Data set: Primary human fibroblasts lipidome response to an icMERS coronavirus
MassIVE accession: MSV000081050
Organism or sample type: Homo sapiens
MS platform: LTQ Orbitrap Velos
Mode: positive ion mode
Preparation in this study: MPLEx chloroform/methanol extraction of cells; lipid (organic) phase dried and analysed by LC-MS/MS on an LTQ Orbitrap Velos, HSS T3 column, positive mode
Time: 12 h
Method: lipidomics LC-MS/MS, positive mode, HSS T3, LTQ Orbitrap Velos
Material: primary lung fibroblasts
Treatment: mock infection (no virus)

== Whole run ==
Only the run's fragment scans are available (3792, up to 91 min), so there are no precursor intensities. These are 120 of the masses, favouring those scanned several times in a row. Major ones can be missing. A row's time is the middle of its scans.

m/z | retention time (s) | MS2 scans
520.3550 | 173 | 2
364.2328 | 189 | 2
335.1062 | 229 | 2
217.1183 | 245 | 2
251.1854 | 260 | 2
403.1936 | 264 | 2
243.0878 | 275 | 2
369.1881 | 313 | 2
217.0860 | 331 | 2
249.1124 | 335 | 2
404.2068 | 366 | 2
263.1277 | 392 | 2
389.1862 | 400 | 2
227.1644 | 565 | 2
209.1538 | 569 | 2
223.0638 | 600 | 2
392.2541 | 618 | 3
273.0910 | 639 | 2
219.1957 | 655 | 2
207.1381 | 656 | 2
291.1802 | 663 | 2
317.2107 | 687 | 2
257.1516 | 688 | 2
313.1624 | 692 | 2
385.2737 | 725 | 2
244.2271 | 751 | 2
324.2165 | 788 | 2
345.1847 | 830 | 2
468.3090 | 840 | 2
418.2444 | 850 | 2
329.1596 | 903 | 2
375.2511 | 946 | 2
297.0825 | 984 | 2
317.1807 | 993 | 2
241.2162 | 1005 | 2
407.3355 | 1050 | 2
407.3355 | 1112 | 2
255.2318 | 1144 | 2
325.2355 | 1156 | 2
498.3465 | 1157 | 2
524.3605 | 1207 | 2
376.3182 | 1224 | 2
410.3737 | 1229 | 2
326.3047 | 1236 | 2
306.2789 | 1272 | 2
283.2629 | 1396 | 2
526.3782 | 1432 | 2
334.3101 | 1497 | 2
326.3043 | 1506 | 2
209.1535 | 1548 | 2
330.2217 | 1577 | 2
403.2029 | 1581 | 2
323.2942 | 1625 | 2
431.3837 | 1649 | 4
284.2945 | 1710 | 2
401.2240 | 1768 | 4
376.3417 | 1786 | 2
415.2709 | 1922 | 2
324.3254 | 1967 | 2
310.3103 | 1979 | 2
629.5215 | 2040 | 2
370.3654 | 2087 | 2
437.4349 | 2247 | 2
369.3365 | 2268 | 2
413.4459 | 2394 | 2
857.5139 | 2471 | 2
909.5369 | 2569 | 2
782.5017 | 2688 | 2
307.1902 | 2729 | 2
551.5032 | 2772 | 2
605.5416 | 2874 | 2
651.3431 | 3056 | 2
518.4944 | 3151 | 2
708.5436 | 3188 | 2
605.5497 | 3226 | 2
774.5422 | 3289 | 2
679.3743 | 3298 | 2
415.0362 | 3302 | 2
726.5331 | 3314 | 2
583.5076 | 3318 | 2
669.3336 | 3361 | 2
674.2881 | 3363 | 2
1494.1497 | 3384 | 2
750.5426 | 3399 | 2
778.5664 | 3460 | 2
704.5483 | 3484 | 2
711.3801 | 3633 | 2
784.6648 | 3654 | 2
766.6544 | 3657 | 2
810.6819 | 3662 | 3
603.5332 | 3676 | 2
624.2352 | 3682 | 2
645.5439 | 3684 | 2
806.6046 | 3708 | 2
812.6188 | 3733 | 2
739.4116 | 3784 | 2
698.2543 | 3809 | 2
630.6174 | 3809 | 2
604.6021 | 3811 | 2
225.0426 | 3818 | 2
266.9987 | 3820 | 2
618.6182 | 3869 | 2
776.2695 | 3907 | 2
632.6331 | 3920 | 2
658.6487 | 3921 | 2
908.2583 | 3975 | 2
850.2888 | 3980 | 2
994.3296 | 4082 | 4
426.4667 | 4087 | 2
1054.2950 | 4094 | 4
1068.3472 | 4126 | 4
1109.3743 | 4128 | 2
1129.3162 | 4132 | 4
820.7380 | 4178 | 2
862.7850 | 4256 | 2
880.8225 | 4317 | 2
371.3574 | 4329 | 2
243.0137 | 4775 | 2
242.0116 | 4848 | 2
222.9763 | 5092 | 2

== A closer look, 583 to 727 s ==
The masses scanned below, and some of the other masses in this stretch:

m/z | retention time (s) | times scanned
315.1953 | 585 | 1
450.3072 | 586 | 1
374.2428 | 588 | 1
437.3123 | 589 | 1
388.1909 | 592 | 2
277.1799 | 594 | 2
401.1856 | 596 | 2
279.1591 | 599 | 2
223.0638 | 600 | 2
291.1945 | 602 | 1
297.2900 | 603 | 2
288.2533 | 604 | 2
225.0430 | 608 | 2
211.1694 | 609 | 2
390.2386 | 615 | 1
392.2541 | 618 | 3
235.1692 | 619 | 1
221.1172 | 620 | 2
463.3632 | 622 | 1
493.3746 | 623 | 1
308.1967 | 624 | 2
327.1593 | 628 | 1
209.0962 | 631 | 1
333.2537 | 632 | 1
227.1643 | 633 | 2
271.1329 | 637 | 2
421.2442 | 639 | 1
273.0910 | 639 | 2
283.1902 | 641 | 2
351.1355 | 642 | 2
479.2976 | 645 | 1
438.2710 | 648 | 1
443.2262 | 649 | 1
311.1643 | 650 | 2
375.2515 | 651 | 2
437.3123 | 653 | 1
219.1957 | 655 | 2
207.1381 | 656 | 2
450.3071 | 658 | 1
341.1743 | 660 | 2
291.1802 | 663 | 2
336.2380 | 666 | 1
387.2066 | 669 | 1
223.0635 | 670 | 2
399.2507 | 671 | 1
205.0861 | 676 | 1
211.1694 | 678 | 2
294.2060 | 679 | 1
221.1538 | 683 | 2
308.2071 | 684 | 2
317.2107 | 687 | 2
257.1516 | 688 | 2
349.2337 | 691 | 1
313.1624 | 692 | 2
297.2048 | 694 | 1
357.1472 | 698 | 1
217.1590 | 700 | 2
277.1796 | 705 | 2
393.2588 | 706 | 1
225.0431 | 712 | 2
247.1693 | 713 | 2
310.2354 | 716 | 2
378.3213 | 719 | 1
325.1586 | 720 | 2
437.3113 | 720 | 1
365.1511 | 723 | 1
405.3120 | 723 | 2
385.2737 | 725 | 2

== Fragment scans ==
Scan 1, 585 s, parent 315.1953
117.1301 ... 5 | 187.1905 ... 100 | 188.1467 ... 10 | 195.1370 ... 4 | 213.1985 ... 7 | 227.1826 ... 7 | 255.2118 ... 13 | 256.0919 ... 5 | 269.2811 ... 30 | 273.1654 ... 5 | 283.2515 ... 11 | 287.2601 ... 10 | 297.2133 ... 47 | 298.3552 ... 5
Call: Ion formula probably C20H27O3+. This scan alone may not settle the call. Much of the strong signal is not assigned to this ion.

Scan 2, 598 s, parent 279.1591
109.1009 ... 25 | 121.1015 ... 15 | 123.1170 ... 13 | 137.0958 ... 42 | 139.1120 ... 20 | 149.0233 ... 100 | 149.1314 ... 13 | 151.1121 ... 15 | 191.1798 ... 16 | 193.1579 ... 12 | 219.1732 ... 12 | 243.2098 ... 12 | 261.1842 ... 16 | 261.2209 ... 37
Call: Likely formula C16H22O4 ([M+H]+, ion C16H23O4+). (p = 1.00). Likely class: Benzene and substituted derivatives.
Peak assignments: m/z 193.1579 C13H21O+ (C3H2O3 lost); m/z 191.1798 C14H23+ (C2O4 lost); m/z 151.1121 C10H15O+; m/z 149.1314 C11H17+; m/z 149.0233 C8H5O3+; m/z 139.1120 C9H15O+; m/z 137.0958 C9H13O+; m/z 123.1170 C9H15+; m/z 121.1015 C9H13+; m/z 109.1009 C8H13+
Structure candidates for C16H22O4 [M+H]+, most likely first: Dibutyl phthalate, CCCCOC(=O)c1ccccc1C(=O)OCCCC, p=0.21; Diisobutyl phthalate, CC(C)COC(=O)c1ccccc1C(=O)OCC(C)C, p=0.12; Octyl hydrogen phthalate, CCCCCCCCOC(=O)c1ccccc1C(=O)O, p=0.07; MEHP, CCCCC(CC)COC(=O)c1ccccc1C(=O)O, p=0.04; di-sec-butyl phthalate, CCC(C)OC(=O)c1ccccc1C(=O)OC(C)CC, p=0.03; other, p=0.53

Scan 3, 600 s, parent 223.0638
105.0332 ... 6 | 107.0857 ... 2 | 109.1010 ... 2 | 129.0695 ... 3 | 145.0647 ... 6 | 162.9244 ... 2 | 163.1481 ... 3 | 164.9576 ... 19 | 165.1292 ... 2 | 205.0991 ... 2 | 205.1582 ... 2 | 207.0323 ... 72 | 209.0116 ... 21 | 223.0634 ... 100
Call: Reads as siloxane background ion. (p = 0.95)

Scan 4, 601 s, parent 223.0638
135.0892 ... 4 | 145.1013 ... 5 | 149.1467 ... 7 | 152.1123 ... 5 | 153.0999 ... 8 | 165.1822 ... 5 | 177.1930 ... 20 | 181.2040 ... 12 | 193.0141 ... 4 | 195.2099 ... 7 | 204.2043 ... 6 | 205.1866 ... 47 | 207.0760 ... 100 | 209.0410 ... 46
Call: Reads as siloxane background ion. This scan alone may not settle the call. (p = 0.93)

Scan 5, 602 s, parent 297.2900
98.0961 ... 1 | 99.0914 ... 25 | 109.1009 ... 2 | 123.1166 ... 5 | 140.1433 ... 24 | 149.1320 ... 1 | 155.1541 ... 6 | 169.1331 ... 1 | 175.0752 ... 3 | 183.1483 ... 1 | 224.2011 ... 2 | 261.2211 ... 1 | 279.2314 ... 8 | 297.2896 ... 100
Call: Likely formula C18H36N2O ([M+H]+, ion C18H37N2O+). (p = 0.86).
Peak assignments: m/z 297.2896 C18H37N2O+ precursor; m/z 224.2011 C14H26NO+ (C4H11N lost); m/z 183.1483 C10H19N2O+; m/z 169.1331 C9H17N2O+; m/z 155.1541 C9H19N2+; m/z 149.1320 C11H17+; m/z 140.1433 C9H18N+; m/z 123.1166 C9H15+; m/z 109.1009 C8H13+; m/z 99.0914 C5H11N2+; m/z 98.0961 C6H12N+
Structure candidates for C18H36N2O [M+H]+, most likely first: N-(2,2,6,6-tetramethylpiperidin-4-yl)nonanamide, CCCCCCCCC(=O)NC1CC(C)(C)NC(C)(C)C1, p=0.16; CC1(C)CC(OC2CC(C)(C)NC(C)(C)C2)CC(C)(C)N1, p=0.14; CC1(C)CCCC(C)(C)N1N1C(C)(C)CC(O)CC1(C)C, p=0.10; other, p=0.60

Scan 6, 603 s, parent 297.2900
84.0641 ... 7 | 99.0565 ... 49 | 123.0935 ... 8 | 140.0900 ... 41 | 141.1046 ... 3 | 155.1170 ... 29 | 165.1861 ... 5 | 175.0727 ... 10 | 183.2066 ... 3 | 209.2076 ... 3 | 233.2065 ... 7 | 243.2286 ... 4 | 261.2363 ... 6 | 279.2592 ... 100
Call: Composition C18H37N2O+; not identified further. This scan alone may not settle the call. Much of the strong signal is not assigned to this ion.

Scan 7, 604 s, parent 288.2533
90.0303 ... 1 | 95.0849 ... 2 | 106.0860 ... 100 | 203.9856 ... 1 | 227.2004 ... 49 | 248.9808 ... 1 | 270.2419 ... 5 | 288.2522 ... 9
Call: Tentatively Lauryl diethanolamide, CCCCCCCCCCCC(=O)N(CCO)CCO or a related isomer (C16H33NO3, [M+H]+). (p = 0.67). Likely class: Fatty Acyls.
Peak assignments: m/z 288.2522 C16H34NO3+ precursor; m/z 270.2419 C16H32NO2+ (H2O lost); m/z 227.2004 C14H27O2+ (C2H7NO lost); m/z 106.0860 C4H12NO2+

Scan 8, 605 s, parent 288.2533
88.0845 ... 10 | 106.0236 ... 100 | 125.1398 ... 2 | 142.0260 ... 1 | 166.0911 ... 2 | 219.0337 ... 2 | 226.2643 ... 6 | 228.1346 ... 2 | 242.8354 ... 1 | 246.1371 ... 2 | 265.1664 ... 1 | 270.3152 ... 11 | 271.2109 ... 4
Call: Ion formula probably C16H34NO3+. Much of the strong signal is not assigned to this ion.

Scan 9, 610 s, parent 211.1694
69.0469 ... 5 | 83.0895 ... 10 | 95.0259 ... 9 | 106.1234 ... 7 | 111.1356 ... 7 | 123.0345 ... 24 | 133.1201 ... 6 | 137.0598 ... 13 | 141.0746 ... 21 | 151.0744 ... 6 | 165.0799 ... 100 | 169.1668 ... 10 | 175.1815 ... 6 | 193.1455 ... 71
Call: Composition C13H23O2+; not identified further. This scan alone may not settle the call. Much of the strong signal is not assigned to this ion.

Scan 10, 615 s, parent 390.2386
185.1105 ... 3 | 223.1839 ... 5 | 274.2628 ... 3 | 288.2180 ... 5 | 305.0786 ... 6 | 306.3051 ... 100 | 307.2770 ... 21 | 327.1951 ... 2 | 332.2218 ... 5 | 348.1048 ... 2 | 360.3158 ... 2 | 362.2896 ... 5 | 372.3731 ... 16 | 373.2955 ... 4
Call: Ion formula probably C21H32N3O4+. This scan alone may not settle the call. Much of the strong signal is not assigned to this ion.

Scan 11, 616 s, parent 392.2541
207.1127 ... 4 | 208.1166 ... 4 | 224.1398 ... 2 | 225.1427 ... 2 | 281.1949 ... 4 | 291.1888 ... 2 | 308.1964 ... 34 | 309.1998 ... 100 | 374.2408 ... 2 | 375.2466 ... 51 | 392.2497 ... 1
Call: Composition C21H34N3O4+; not identified further. This scan alone may not settle the call. Much of the strong signal is not assigned to this ion.

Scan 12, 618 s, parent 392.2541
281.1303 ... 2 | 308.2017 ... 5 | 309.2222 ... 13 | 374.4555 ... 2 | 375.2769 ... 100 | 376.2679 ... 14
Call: Composition C21H34N3O4+; not identified further. This scan alone may not settle the call. Much of the strong signal is not assigned to this ion.

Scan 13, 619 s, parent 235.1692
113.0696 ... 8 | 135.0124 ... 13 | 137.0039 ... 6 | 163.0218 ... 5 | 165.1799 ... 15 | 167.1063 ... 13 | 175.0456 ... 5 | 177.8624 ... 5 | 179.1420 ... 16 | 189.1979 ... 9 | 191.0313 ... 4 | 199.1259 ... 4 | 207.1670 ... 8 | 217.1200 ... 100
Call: Ion formula probably C15H23O2+. This scan alone may not settle the call. Much of the strong signal is not assigned to this ion.

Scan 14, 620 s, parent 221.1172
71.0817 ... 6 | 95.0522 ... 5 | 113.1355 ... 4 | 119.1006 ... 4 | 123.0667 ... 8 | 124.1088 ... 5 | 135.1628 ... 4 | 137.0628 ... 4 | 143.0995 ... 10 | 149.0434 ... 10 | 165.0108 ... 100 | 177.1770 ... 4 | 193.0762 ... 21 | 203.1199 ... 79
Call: Composition C13H17O3+; not identified further. This scan alone may not settle the call. Much of the strong signal is not assigned to this ion.

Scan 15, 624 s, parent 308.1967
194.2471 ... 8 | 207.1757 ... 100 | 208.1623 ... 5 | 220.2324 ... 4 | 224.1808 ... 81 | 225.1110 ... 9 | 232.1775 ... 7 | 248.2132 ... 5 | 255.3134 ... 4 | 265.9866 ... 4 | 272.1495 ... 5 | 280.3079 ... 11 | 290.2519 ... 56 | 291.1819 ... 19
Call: Composition C16H26N3O3+; not identified further. This scan alone may not settle the call. Much of the strong signal is not assigned to this ion.

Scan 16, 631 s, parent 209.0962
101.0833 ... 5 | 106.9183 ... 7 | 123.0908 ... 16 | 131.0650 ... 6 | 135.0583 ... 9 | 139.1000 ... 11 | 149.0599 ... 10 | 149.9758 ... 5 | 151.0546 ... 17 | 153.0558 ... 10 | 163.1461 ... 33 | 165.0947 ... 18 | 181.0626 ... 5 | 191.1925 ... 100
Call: Ion formula probably C15H13O+. This scan alone may not settle the call. Much of the strong signal is not assigned to this ion.

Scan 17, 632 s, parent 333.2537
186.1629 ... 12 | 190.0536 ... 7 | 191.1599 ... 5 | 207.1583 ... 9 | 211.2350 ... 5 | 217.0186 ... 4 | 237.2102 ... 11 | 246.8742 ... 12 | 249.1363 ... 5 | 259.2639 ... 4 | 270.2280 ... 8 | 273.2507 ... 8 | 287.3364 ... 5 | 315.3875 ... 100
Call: Ion formula probably C20H33N2O2+. This scan alone may not settle the call. Much of the strong signal is not assigned to this ion.

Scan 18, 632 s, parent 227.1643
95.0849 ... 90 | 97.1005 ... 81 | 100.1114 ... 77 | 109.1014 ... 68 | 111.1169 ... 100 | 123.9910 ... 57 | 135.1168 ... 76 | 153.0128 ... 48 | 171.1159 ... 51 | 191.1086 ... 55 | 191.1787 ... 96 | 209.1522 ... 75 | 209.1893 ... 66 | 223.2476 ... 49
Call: Composition C13H23O3+; not identified further.

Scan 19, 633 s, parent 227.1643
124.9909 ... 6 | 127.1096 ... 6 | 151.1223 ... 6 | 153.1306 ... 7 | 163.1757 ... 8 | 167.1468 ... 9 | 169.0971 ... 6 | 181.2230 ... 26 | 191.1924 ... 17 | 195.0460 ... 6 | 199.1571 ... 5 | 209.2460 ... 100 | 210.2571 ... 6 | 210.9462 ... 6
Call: Ion formula probably C13H23O3+. This scan alone may not settle the call. Much of the strong signal is not assigned to this ion.

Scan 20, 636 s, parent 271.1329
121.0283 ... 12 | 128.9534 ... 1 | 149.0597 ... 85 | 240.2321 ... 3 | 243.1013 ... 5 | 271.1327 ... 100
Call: [M+H]+ of C17H18O3, probably bis(4-ethoxyphenyl)methanone, CCOc1ccc(C(=O)c2ccc(OCC)cc2)cc1. (p = 0.75). Likely class: Benzene and substituted derivatives.
Peak assignments: m/z 271.1327 C17H19O3+ precursor; m/z 243.1013 C15H15O3+ (C2H4 lost); m/z 149.0597 C9H9O2+; m/z 121.0283 C7H5O2+
Structure candidates for C17H18O3 [M+H]+, most likely first: bis(4-ethoxyphenyl)methanone, CCOc1ccc(C(=O)c2ccc(OCC)cc2)cc1, p=0.75; bis(3-ethyl-4-hydroxyphenyl)methanone, CCc1cc(C(=O)c2ccc(O)c(CC)c2)ccc1O, p=0.03; other, p=0.22

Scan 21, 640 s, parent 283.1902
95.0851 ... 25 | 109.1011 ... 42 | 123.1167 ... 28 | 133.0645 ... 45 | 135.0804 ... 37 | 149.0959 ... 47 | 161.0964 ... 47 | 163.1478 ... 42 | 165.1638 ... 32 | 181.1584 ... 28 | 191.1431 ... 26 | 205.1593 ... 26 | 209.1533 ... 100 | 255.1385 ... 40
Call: Ion formula probably C16H27O4+. This ion alone may not settle the call. (p = 0.56).
Peak assignments: m/z 209.1533 C13H21O2+ (C3H6O2 lost); m/z 205.1593 C14H21O+ (C2H6O3 lost); m/z 191.1431 C13H19O+ (C3H8O3 lost); m/z 181.1584 C12H21O+; m/z 165.1638 C12H21+; m/z 163.1478 C12H19+; m/z 149.0959 C10H13O+; m/z 135.0804 C9H11O+; m/z 133.0645 C9H9O+; m/z 123.1167 C9H15+; m/z 109.1011 C8H13+; m/z 95.0851 C7H11+

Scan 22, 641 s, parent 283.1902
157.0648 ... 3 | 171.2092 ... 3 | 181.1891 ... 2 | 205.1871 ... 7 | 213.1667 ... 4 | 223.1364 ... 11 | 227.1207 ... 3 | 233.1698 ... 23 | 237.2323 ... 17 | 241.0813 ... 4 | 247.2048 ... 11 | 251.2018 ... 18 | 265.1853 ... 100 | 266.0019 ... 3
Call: Ion formula probably C16H27O4+. This scan alone may not settle the call. Much of the strong signal is not assigned to this ion.

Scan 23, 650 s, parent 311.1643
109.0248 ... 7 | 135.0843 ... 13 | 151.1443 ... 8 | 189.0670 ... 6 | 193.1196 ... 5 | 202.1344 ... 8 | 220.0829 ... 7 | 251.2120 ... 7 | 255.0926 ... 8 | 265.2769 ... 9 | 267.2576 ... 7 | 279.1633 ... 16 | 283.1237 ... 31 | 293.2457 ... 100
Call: Composition C20H23O3+; not identified further. This scan alone may not settle the call. Much of the strong signal is not assigned to this ion.

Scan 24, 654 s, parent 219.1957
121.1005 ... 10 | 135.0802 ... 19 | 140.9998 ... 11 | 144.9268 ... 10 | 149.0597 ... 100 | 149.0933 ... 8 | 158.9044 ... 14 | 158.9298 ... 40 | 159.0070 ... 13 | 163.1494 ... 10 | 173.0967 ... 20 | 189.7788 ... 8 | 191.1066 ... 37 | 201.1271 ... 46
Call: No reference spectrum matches. Formula: undetermined.

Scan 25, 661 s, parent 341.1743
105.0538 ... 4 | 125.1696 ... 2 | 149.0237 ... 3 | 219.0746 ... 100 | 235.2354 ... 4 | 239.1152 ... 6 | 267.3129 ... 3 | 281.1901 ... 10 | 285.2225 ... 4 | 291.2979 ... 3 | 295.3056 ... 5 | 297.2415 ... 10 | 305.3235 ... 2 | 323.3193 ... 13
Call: Ion formula probably C21H25O4+. Much of the strong signal is not assigned to this ion.

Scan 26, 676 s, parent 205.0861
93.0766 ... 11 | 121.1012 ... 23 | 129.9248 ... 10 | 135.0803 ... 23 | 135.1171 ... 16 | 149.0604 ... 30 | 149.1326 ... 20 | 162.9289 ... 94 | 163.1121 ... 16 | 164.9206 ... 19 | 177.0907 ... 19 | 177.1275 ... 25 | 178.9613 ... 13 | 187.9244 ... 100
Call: Ion formula probably C12H13O3+. This spectrum alone may not be enough to confirm it.

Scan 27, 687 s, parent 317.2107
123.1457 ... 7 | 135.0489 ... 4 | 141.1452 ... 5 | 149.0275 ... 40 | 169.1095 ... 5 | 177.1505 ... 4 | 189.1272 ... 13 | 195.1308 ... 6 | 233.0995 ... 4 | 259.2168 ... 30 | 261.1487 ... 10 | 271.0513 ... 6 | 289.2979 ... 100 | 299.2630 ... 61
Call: Ion formula probably C20H29O3+. Much of the strong signal is not assigned to this ion.

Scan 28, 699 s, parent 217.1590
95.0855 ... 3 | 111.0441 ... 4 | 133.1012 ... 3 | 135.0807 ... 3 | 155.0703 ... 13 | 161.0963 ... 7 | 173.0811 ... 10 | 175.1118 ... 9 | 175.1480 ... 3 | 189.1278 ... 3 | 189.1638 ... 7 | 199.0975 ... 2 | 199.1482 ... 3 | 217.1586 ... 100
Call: Composition C15H21O+; not identified further. (p = 0.97).
Peak assignments: m/z 217.1586 C15H21O+ precursor; m/z 199.1482 C15H19+ (H2O lost); m/z 189.1638 C14H21+ (CO lost); m/z 189.1278 C13H17O+ (C2H4 lost); m/z 175.1480 C13H19+ (C2H2O lost); m/z 175.1118 C12H15O+ (C3H6 lost); m/z 161.0963 C11H13O+ (C4H8 lost); m/z 135.0807 C9H11O+ (C6H10 lost); m/z 133.1012 C10H13+ (C5H8O lost); m/z 95.0855 C7H11+

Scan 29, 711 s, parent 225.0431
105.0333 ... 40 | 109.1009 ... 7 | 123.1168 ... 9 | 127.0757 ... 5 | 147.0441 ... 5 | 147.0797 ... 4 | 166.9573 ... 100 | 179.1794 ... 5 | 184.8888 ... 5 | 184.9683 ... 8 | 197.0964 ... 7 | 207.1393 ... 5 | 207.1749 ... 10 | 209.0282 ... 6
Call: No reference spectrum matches. Formula: undetermined.

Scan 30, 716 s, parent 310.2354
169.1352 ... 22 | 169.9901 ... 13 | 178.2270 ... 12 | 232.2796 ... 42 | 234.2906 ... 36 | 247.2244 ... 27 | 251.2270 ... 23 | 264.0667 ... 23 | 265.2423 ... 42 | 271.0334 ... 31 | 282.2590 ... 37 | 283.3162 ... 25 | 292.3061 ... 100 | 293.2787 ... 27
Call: Ion formula probably C16H33NNaO3+. This ion alone may not settle the call. Much of the strong signal is not assigned to this ion.

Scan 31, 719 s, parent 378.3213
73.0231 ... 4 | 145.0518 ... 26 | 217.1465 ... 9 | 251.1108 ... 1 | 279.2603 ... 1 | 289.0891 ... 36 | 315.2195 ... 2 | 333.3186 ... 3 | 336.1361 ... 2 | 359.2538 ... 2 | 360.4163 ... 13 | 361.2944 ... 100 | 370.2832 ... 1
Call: Ion formula probably C20H44NO5+. (p = 0.60).
Peak assignments: m/z 361.2944 C20H41O5+ (NH3 lost)

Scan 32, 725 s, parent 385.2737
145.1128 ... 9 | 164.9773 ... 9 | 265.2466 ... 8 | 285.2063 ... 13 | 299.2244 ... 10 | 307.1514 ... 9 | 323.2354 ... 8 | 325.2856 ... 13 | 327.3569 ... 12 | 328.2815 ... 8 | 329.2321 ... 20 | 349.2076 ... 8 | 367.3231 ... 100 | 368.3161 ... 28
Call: Ion formula probably C25H37O3+. This scan alone may not settle the call. Much of the strong signal is not assigned to this ion.

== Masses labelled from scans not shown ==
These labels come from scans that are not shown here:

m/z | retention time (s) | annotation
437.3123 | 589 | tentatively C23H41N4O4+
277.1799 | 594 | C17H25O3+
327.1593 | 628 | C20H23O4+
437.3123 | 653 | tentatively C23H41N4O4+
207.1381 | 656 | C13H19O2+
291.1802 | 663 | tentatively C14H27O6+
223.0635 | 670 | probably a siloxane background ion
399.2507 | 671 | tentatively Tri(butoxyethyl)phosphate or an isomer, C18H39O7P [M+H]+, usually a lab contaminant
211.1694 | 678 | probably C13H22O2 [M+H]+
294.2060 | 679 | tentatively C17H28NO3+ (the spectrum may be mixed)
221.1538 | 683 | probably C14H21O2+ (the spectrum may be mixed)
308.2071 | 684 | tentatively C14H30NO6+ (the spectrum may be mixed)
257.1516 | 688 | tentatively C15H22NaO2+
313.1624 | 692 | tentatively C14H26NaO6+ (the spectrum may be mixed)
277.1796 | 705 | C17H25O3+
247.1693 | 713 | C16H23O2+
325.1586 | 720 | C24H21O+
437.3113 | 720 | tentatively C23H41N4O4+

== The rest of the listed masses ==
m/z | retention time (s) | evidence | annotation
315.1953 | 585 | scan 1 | tentatively C20H27O3+ (the spectrum may be mixed)
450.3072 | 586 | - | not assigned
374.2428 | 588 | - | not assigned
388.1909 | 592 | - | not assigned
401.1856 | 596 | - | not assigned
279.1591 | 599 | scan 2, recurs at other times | probably C16H22O4 [M+H]+ (perhaps background, or a peak's tail)
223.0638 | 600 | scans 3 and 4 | probably a siloxane background ion
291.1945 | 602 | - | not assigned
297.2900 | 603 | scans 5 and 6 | probably C18H36N2O [M+H]+
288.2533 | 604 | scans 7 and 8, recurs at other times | tentatively Lauryl diethanolamide or an isomer, C16H33NO3 [M+H]+, usually a lab contaminant (perhaps background, or a peak's tail)
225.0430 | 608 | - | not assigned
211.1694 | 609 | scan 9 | probably C13H23O2+ (the spectrum may be mixed)
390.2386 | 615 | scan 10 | tentatively C21H32N3O4+ (the spectrum may be mixed)
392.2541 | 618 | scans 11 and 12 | probably C21H34N3O4+ (the spectrum may be mixed)
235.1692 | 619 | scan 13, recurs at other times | tentatively C15H23O2+ (the spectrum may be mixed) (perhaps background, or a peak's tail)
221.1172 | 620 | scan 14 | probably C13H17O3+ (the spectrum may be mixed)
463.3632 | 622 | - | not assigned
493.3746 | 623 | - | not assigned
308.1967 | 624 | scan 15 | probably C16H26N3O3+ (the spectrum may be mixed)
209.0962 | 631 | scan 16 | tentatively C15H13O+ (the spectrum may be mixed)
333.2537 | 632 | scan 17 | tentatively C20H33N2O2+ (the spectrum may be mixed)
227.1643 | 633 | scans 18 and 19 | probably C13H23O3+
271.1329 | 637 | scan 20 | likely bis(4-ethoxyphenyl)methanone, C17H18O3 [M+H]+
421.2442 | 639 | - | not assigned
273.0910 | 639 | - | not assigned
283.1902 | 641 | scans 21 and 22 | tentatively C16H27O4+
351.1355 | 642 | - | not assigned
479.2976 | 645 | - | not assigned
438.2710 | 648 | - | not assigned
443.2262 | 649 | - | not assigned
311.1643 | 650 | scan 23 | probably C20H23O3+ (the spectrum may be mixed)
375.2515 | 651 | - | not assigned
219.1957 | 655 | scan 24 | not assigned
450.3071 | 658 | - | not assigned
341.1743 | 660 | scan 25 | tentatively C21H25O4+ (the spectrum may be mixed)
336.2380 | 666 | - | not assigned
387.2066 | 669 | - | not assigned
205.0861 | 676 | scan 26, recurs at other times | tentatively C12H13O3+ (perhaps background, or a peak's tail)
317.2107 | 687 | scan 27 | tentatively C20H29O3+ (the spectrum may be mixed)
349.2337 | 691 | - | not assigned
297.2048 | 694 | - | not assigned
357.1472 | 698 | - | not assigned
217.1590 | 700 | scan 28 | C15H21O+
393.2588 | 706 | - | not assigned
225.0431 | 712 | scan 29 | not assigned
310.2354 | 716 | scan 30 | tentatively C16H33NNaO3+ (the spectrum may be mixed)
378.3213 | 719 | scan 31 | tentatively C20H44NO5+
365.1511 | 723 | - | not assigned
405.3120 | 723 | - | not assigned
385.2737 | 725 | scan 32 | tentatively C25H37O3+ (the spectrum may be mixed)